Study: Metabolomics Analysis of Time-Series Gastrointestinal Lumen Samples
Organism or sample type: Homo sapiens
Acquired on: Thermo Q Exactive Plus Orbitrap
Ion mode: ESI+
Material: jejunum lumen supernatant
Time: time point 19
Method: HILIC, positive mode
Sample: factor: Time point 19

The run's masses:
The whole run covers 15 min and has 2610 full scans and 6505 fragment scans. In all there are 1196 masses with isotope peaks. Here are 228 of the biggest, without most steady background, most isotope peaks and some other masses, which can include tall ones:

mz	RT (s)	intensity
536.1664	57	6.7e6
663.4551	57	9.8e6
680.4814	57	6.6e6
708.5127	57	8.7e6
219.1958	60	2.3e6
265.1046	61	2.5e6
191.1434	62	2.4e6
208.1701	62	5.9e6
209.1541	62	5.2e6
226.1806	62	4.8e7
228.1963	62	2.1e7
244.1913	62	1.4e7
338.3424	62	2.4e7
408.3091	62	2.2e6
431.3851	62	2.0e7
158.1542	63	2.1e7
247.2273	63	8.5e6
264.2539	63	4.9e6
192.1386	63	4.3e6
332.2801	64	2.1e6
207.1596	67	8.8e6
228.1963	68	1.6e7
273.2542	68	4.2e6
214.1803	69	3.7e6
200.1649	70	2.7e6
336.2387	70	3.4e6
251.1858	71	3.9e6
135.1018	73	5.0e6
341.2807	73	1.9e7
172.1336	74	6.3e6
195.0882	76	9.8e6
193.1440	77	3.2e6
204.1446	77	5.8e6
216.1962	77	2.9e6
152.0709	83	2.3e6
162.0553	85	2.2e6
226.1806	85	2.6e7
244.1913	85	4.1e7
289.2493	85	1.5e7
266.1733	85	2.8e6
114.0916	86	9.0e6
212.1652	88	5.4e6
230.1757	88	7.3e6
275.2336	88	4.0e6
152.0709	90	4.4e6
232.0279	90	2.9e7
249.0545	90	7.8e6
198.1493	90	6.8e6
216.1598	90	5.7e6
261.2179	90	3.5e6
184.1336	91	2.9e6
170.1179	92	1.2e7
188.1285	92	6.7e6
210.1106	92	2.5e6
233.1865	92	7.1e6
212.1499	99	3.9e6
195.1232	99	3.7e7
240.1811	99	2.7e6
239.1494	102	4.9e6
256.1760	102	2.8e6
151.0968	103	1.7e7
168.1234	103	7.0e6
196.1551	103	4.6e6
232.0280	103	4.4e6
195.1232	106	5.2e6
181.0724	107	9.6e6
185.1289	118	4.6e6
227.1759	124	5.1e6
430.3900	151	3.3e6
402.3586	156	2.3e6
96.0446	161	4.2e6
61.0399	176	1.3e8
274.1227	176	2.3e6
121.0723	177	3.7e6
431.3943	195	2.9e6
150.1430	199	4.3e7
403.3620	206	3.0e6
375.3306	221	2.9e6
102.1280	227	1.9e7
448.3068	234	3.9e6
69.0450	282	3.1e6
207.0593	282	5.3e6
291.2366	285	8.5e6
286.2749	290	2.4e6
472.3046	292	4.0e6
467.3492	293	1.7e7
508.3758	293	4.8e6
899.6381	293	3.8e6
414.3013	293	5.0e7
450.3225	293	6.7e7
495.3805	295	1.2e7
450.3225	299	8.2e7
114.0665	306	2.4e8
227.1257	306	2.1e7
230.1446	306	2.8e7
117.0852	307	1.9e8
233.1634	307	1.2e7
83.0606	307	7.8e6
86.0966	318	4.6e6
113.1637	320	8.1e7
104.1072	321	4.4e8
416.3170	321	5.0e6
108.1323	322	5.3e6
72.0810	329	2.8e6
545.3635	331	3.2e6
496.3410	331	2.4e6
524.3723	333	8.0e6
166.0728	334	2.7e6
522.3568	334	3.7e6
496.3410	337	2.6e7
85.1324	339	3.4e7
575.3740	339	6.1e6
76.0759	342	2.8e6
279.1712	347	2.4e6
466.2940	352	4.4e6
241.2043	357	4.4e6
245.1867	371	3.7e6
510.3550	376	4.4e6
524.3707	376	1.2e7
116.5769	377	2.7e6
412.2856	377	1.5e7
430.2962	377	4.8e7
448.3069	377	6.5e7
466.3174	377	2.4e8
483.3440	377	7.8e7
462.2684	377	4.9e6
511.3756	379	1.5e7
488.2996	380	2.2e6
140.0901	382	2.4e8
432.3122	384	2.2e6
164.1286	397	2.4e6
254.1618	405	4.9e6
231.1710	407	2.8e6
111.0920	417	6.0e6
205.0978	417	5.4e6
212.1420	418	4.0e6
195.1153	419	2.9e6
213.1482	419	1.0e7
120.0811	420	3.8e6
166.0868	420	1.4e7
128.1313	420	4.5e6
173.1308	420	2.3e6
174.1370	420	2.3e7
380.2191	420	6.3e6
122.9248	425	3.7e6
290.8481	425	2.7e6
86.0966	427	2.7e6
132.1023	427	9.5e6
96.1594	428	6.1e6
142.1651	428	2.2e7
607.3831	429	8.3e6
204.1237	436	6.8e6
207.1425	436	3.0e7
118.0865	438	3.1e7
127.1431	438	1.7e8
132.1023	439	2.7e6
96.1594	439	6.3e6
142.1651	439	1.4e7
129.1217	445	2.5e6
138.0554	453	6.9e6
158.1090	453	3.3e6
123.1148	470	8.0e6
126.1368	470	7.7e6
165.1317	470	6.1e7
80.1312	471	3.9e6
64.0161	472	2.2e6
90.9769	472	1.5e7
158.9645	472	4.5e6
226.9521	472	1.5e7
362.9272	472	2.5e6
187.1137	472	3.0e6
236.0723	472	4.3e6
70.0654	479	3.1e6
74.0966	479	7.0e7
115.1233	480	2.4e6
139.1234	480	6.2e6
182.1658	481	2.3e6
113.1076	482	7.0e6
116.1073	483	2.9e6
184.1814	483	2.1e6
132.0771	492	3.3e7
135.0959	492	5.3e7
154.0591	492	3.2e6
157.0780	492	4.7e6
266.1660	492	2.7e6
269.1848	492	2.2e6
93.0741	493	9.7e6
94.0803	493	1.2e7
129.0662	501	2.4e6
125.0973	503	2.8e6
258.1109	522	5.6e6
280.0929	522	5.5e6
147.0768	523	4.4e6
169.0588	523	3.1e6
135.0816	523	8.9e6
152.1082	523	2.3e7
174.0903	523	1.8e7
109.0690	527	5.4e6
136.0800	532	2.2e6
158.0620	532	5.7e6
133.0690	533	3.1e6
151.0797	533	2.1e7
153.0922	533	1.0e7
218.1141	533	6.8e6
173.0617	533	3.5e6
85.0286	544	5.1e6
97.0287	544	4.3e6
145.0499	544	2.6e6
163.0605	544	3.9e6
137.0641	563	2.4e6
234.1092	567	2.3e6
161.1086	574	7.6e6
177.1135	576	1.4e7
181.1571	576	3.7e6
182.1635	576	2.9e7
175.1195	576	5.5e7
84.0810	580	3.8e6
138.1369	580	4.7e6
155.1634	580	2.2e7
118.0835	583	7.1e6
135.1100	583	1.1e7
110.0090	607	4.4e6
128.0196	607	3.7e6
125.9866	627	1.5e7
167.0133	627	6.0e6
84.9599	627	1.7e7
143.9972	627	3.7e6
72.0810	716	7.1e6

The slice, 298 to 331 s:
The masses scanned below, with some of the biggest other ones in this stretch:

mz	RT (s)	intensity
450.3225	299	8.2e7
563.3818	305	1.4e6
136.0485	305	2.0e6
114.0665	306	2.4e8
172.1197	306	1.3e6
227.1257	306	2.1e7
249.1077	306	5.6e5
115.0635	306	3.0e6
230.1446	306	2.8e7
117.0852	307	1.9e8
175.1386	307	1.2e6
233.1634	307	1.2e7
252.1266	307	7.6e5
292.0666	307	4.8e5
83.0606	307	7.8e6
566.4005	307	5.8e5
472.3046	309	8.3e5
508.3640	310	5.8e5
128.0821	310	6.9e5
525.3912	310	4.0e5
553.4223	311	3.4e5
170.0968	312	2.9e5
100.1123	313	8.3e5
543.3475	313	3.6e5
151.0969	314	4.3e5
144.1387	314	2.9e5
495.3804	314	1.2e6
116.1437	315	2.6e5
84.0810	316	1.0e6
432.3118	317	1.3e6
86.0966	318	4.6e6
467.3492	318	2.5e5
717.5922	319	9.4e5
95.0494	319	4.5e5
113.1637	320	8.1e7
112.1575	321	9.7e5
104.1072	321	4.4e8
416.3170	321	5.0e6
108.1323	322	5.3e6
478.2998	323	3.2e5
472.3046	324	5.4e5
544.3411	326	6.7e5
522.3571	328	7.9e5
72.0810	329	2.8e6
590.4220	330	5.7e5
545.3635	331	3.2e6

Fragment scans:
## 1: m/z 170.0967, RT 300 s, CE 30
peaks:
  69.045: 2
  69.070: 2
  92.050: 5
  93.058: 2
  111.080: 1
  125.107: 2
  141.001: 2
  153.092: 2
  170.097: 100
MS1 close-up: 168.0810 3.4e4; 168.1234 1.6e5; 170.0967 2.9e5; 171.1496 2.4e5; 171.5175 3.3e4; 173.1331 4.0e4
Ion formula C12H12N+; adduct and structure open.

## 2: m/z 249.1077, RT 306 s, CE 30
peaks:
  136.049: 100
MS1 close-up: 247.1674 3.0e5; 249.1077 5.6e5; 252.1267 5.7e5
Ion formula C8H14N6NaO2+; adduct and structure open. This ion alone may not settle the call.
Fragment ions: 136.049 C4H7N3NaO+

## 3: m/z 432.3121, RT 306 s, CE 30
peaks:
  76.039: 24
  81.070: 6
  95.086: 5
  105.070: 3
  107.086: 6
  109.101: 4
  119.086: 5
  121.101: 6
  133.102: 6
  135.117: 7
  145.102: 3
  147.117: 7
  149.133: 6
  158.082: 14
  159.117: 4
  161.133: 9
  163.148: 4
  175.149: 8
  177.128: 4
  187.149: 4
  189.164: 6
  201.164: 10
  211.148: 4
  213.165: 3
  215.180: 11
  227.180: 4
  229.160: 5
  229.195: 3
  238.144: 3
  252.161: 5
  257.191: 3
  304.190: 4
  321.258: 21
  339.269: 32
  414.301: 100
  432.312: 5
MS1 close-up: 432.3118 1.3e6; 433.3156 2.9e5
Ion formula C26H42NO4+; adduct and structure open. Likely class: Steroids and steroid derivatives.
Fragment ions: 76.039 C2H6NO2+ | 81.070 C6H9+ | 95.086 C7H11+ | 107.086 C8H11+ | 119.086 C9H11+ | 121.101 C9H13+ | 133.102 C10H13+ | 135.117 C10H15+ | 147.117 C11H15+ | 149.133 C11H17+ | 158.082 C7H12NO3+ | 159.117 C12H15+ | 161.133 C12H17+ | 163.148 C12H19+ | 175.149 C13H19+ | 177.128 C12H17O+ | 189.164 C14H21+ | 201.164 C15H21+ | 215.180 C16H23+ | 229.160 C16H21O+ | 252.161 C14H22NO3+ | 321.258 C24H33+ | 339.269 C24H35O+ | 414.301 C26H40NO3+ | 432.312 precursor

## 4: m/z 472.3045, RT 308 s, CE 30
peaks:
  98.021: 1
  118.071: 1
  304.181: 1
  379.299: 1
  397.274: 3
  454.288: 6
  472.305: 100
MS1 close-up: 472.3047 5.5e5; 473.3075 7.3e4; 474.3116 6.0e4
Ion formula C26H43NNaO5+; adduct and structure open. This scan alone may not settle the call.

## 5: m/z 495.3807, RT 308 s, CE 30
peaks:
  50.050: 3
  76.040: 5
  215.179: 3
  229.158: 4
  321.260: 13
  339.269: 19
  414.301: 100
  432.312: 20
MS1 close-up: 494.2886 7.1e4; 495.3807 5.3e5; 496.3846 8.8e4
Likely formula C28H47NO5 ([M+NH4]+, ion C28H51N2O5+). Likely class: Steroids and steroid derivatives.
Candidates for C28H47NO5 [M+NH4]+, with the chance of each: CCOC(=O)CNC(=O)CCC(C)C1CCC2C3CCC4CC(O)CCC4(C)C3CC(O)C12C (0.06) | CCOC(=O)CNC(=O)CCC(C)C1CCC2C3C(O)CC4CC(O)CCC4(C)C3CCC12C (0.06) | CCOC1CCC2(C)C(C1)CC(O)C1C2CCC2(C)C(C(C)CCC(=O)NCC(=O)O)CCC12 (in silico) (0.03) | not listed (0.85)
Fragment ions: 76.040 C2H6NO2+ | 414.301 C26H40NO3+ | 432.312 C26H42NO4+

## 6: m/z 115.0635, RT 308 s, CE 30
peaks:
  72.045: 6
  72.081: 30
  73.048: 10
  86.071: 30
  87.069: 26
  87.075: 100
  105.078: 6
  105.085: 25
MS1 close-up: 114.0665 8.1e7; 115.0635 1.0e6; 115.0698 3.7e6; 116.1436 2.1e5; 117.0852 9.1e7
Small ions: 72.045 C3H6NO+. The spectrum may be mixed.

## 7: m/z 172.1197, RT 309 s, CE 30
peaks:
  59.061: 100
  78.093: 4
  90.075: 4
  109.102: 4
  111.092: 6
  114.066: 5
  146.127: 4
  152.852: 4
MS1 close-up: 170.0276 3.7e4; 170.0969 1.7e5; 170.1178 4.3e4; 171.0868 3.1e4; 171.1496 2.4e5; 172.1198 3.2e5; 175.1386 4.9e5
Likely formula C6H13N5O ([M+H]+, ion C6H14N5O+). This scan alone may not settle the call.
Candidates for C6H13N5O [M+H]+, with the chance of each: 2-amino-1-methyl-3,4,5,7,8,9-hexahydro-2H-purin-6-one, CN1C(=O)C2NCNC2NC1N (0.32) | 2-(methylamino)-1,2,3,4,5,7,8,9-octahydropurin-6-one, CNC1NC(=O)C2NCNC2N1 (0.15) | 2,4,5-tris(methylamino)-1H-pyrazol-3-one, CNc1[nH]n(NC)c(=O)c1NC (0.05) | not listed (0.48)
Fragment ions: 59.061 C2H7N2+ | 114.066 C4H8N3O+

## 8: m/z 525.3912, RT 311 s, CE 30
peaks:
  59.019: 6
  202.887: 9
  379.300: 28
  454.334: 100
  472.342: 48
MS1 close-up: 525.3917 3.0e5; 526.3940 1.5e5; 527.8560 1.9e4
Likely formula C29H49NO6 ([M+NH4]+, ion C29H53N2O6+). Likely class: Steroids and steroid derivatives.
Fragment ions: 379.300 C27H39O+ | 454.334 C29H44NO3+ | 472.342 C29H46NO4+

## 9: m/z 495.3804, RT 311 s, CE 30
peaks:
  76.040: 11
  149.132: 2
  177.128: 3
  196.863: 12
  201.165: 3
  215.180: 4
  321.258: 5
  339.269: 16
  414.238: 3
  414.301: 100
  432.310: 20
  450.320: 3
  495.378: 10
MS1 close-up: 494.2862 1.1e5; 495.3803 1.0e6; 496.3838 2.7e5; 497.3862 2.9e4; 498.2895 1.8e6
Likely formula C28H47NO5 ([M+NH4]+, ion C28H51N2O5+). Likely class: Steroids and steroid derivatives.
Candidates for C28H47NO5 [M+NH4]+, with the chance of each: CCOC(=O)CNC(=O)CCC(C)C1CCC2C3CCC4CC(O)CCC4(C)C3CC(O)C12C (0.06) | CCOC(=O)CNC(=O)CCC(C)C1CCC2C3C(O)CC4CC(O)CCC4(C)C3CCC12C (0.06) | CCOC1CCC2(C)C(C1)CC(O)C1C2CCC2(C)C(C(C)CCC(=O)NCC(=O)O)CCC12 (in silico) (0.03) | not listed (0.85)
Fragment ions: 76.040 C2H6NO2+ | 414.301 C26H40NO3+ | 495.378 precursor

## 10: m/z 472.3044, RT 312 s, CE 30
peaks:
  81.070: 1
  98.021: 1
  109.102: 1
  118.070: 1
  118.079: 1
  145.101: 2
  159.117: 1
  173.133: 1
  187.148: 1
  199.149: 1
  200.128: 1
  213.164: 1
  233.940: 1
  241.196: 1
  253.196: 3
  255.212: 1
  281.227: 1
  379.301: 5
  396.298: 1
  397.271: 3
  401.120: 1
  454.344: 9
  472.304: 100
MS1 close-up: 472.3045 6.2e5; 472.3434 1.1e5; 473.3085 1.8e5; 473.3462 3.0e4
Ion formula C26H43NNaO5+; adduct and structure open.

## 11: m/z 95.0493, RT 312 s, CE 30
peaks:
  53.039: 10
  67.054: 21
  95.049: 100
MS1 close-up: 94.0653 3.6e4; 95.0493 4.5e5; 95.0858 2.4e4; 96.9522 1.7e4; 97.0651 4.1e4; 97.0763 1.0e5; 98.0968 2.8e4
Likely formula C6H6O ([M+H]+, ion C6H7O+).
Candidates for C6H6O [M+H]+, with the chance of each: Phenol, Oc1ccccc1 (0.41) | bicyclo[2.2.0]hex-5-en-2-one, O=C1CC2C=CC12 (0.04) | not listed (0.55)
Fragment ions: 53.039 C4H5+ | 67.054 C5H7+ | 95.049 precursor

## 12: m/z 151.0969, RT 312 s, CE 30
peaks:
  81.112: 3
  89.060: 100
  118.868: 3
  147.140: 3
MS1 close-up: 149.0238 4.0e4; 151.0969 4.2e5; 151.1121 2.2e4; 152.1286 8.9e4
Likely formula C6H14O4 ([M+H]+, ion C6H15O4+).
Candidates for C6H14O4 [M+H]+, with the chance of each: Triethylene glycol, OCCOCCOCCO (0.41) | not listed (0.59)
Fragment ions: 89.060 C4H9O2+

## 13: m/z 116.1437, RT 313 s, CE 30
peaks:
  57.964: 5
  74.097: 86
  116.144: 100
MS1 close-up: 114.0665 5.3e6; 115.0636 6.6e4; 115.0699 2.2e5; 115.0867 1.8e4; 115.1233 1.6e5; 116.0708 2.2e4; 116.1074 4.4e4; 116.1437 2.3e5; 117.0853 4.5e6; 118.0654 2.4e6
Likely formula C7H17N ([M+H]+, ion C7H18N+). Likely class: Organonitrogen compounds. This scan alone may not settle the call.
Candidates for C7H17N [M+H]+, with the chance of each: CCCN(CC)CC (0.24) | Heptylamine, CCCCCCCN (0.08) | N-methyl-N-propan-2-ylpropan-2-amine, CC(C)N(C)C(C)C (0.04) | not listed (0.64)
Fragment ions: 74.097 C4H12N+ | 116.144 precursor

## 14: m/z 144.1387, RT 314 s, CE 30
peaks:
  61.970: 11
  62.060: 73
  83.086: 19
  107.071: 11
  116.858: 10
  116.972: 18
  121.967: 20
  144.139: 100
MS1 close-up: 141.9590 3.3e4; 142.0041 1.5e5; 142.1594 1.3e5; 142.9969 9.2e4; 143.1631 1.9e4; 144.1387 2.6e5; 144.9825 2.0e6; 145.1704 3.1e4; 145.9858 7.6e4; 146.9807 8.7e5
Tentative composition C8H18NO+. This spectrum alone may not be enough to confirm it.
Candidates for C8H17NO [M+H]+, with the chance of each: 2-(cyclohexylamino)ethanol, OCCNC1CCCCC1 (0.31) | not listed (0.69)
Fragment ions: 62.060 C2H8NO+ | 83.086 C6H11+ | 144.139 precursor

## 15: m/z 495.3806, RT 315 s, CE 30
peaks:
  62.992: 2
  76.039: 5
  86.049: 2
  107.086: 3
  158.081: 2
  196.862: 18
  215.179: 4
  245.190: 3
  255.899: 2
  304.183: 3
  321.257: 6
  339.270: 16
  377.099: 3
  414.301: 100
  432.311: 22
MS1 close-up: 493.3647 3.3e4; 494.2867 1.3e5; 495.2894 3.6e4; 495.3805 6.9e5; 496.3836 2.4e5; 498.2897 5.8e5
Likely formula C28H47NO5 ([M+NH4]+, ion C28H51N2O5+). Likely class: Steroids and steroid derivatives.
Candidates for C28H47NO5 [M+NH4]+, with the chance of each: CCOC(=O)CNC(=O)CCC(C)C1CCC2C3CCC4CC(O)CCC4(C)C3CC(O)C12C (0.06) | CCOC(=O)CNC(=O)CCC(C)C1CCC2C3C(O)CC4CC(O)CCC4(C)C3CCC12C (0.06) | CCOC1CCC2(C)C(C1)CC(O)C1C2CCC2(C)C(C(C)CCC(=O)NCC(=O)O)CCC12 (in silico) (0.03) | not listed (0.85)
Fragment ions: 76.039 C2H6NO2+ | 414.301 C26H40NO3+ | 432.311 C26H42NO4+

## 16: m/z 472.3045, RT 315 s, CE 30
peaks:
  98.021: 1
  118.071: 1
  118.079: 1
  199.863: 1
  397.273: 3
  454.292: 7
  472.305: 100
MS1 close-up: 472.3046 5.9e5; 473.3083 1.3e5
[M+Na]+ of C26H43NO5; best candidate, uncertain: glycodeoxycholic acid, CC(CCC(=O)NCC(=O)O)C1CCC2C3CCC4CC(O)CCC4(C)C3CC(O)C12C.

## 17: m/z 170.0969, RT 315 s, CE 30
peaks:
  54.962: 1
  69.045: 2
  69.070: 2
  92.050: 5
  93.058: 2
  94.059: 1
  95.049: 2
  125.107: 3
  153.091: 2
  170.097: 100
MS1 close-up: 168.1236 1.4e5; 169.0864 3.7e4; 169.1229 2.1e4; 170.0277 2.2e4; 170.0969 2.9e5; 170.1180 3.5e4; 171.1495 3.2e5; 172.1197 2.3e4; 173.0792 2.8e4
Ion formula C12H12N+; adduct and structure open.

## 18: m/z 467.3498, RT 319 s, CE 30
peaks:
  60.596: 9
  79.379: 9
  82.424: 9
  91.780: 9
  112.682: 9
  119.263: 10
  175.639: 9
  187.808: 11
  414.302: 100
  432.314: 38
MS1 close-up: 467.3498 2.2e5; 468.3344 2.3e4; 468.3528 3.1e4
[M+NH4]+ of C26H43NO5; probably glycodeoxycholic acid, CC(CCC(=O)NCC(=O)O)C1CCC2C3CCC4CC(O)CCC4(C)C3CC(O)C12C or a near isomer. Likely class: Steroids and steroid derivatives.
Candidates for C26H43NO5 [M+NH4]+, with the chance of each: glycodeoxycholic acid, CC(CCC(=O)NCC(=O)O)C1CCC2C3CCC4CC(O)CCC4(C)C3CC(O)C12C (0.32) | Glycohyodeoxycholic acid, CC(CCC(=O)NCC(=O)O)C1CCC2C3CC(O)C4CC(O)CCC4(C)C3CCC12C (0.05) | not listed (0.63)
Fragment ions: 414.302 C26H40NO3+

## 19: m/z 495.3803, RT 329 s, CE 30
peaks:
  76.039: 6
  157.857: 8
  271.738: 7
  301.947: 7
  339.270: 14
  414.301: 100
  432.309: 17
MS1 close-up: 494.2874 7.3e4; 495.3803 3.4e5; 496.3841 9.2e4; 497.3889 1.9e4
Candidate ion formulas, none certain: C28H51N2O5+, score 0.48. Small ions: 76.039 C2H6NO2+.

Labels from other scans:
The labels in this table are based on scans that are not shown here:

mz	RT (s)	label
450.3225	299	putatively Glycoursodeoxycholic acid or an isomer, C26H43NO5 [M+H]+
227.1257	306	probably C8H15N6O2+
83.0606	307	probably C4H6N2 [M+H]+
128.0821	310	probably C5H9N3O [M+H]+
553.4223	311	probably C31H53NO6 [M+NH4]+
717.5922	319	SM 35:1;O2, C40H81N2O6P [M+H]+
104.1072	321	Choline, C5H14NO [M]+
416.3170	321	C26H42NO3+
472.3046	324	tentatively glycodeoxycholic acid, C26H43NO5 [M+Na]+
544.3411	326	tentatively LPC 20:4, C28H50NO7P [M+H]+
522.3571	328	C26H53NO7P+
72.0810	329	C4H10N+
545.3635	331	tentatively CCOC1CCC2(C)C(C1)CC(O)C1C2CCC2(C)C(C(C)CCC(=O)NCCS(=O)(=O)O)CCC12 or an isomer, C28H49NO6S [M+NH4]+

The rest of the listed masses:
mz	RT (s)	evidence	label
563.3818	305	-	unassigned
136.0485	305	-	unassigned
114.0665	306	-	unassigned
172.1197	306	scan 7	probably C6H13N5O [M+H]+
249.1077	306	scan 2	probably C8H14N6NaO2+
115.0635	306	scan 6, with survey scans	probably an isotope peak of 114.0665
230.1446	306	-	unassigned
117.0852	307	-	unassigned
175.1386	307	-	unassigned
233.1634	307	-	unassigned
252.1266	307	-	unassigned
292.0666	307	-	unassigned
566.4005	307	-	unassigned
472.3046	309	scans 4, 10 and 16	tentatively glycodeoxycholic acid, C26H43NO5 [M+Na]+
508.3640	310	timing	probably [M+H]+ of the molecule that gives 525.3912 (C29H49NO6)
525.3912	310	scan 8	probably C29H49NO6 [M+NH4]+
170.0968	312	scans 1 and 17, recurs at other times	probably C12H12N+ (perhaps background, or a peak's tail)
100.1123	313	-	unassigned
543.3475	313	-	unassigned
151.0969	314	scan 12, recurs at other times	probably C6H14O4 [M+H]+ (perhaps background, or a peak's tail)
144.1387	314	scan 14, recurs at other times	tentatively C8H18NO+ (perhaps background, or a peak's tail)
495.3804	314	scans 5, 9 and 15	probably C28H47NO5 [M+NH4]+
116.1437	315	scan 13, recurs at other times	probably C7H17N [M+H]+ (perhaps background, or a peak's tail)
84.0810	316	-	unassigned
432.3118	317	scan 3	C26H42NO4+
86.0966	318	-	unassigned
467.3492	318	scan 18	likely glycodeoxycholic acid or an isomer, C26H43NO5 [M+NH4]+
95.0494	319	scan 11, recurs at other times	probably C6H6O [M+H]+ (perhaps background, or a peak's tail)
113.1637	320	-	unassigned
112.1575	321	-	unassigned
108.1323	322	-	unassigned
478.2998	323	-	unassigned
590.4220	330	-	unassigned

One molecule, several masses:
- At 310 s, 2 masses probably come from one molecule, C29H49NO6: 525.3912 [M+NH4]+ and 508.3640 [M+H]+.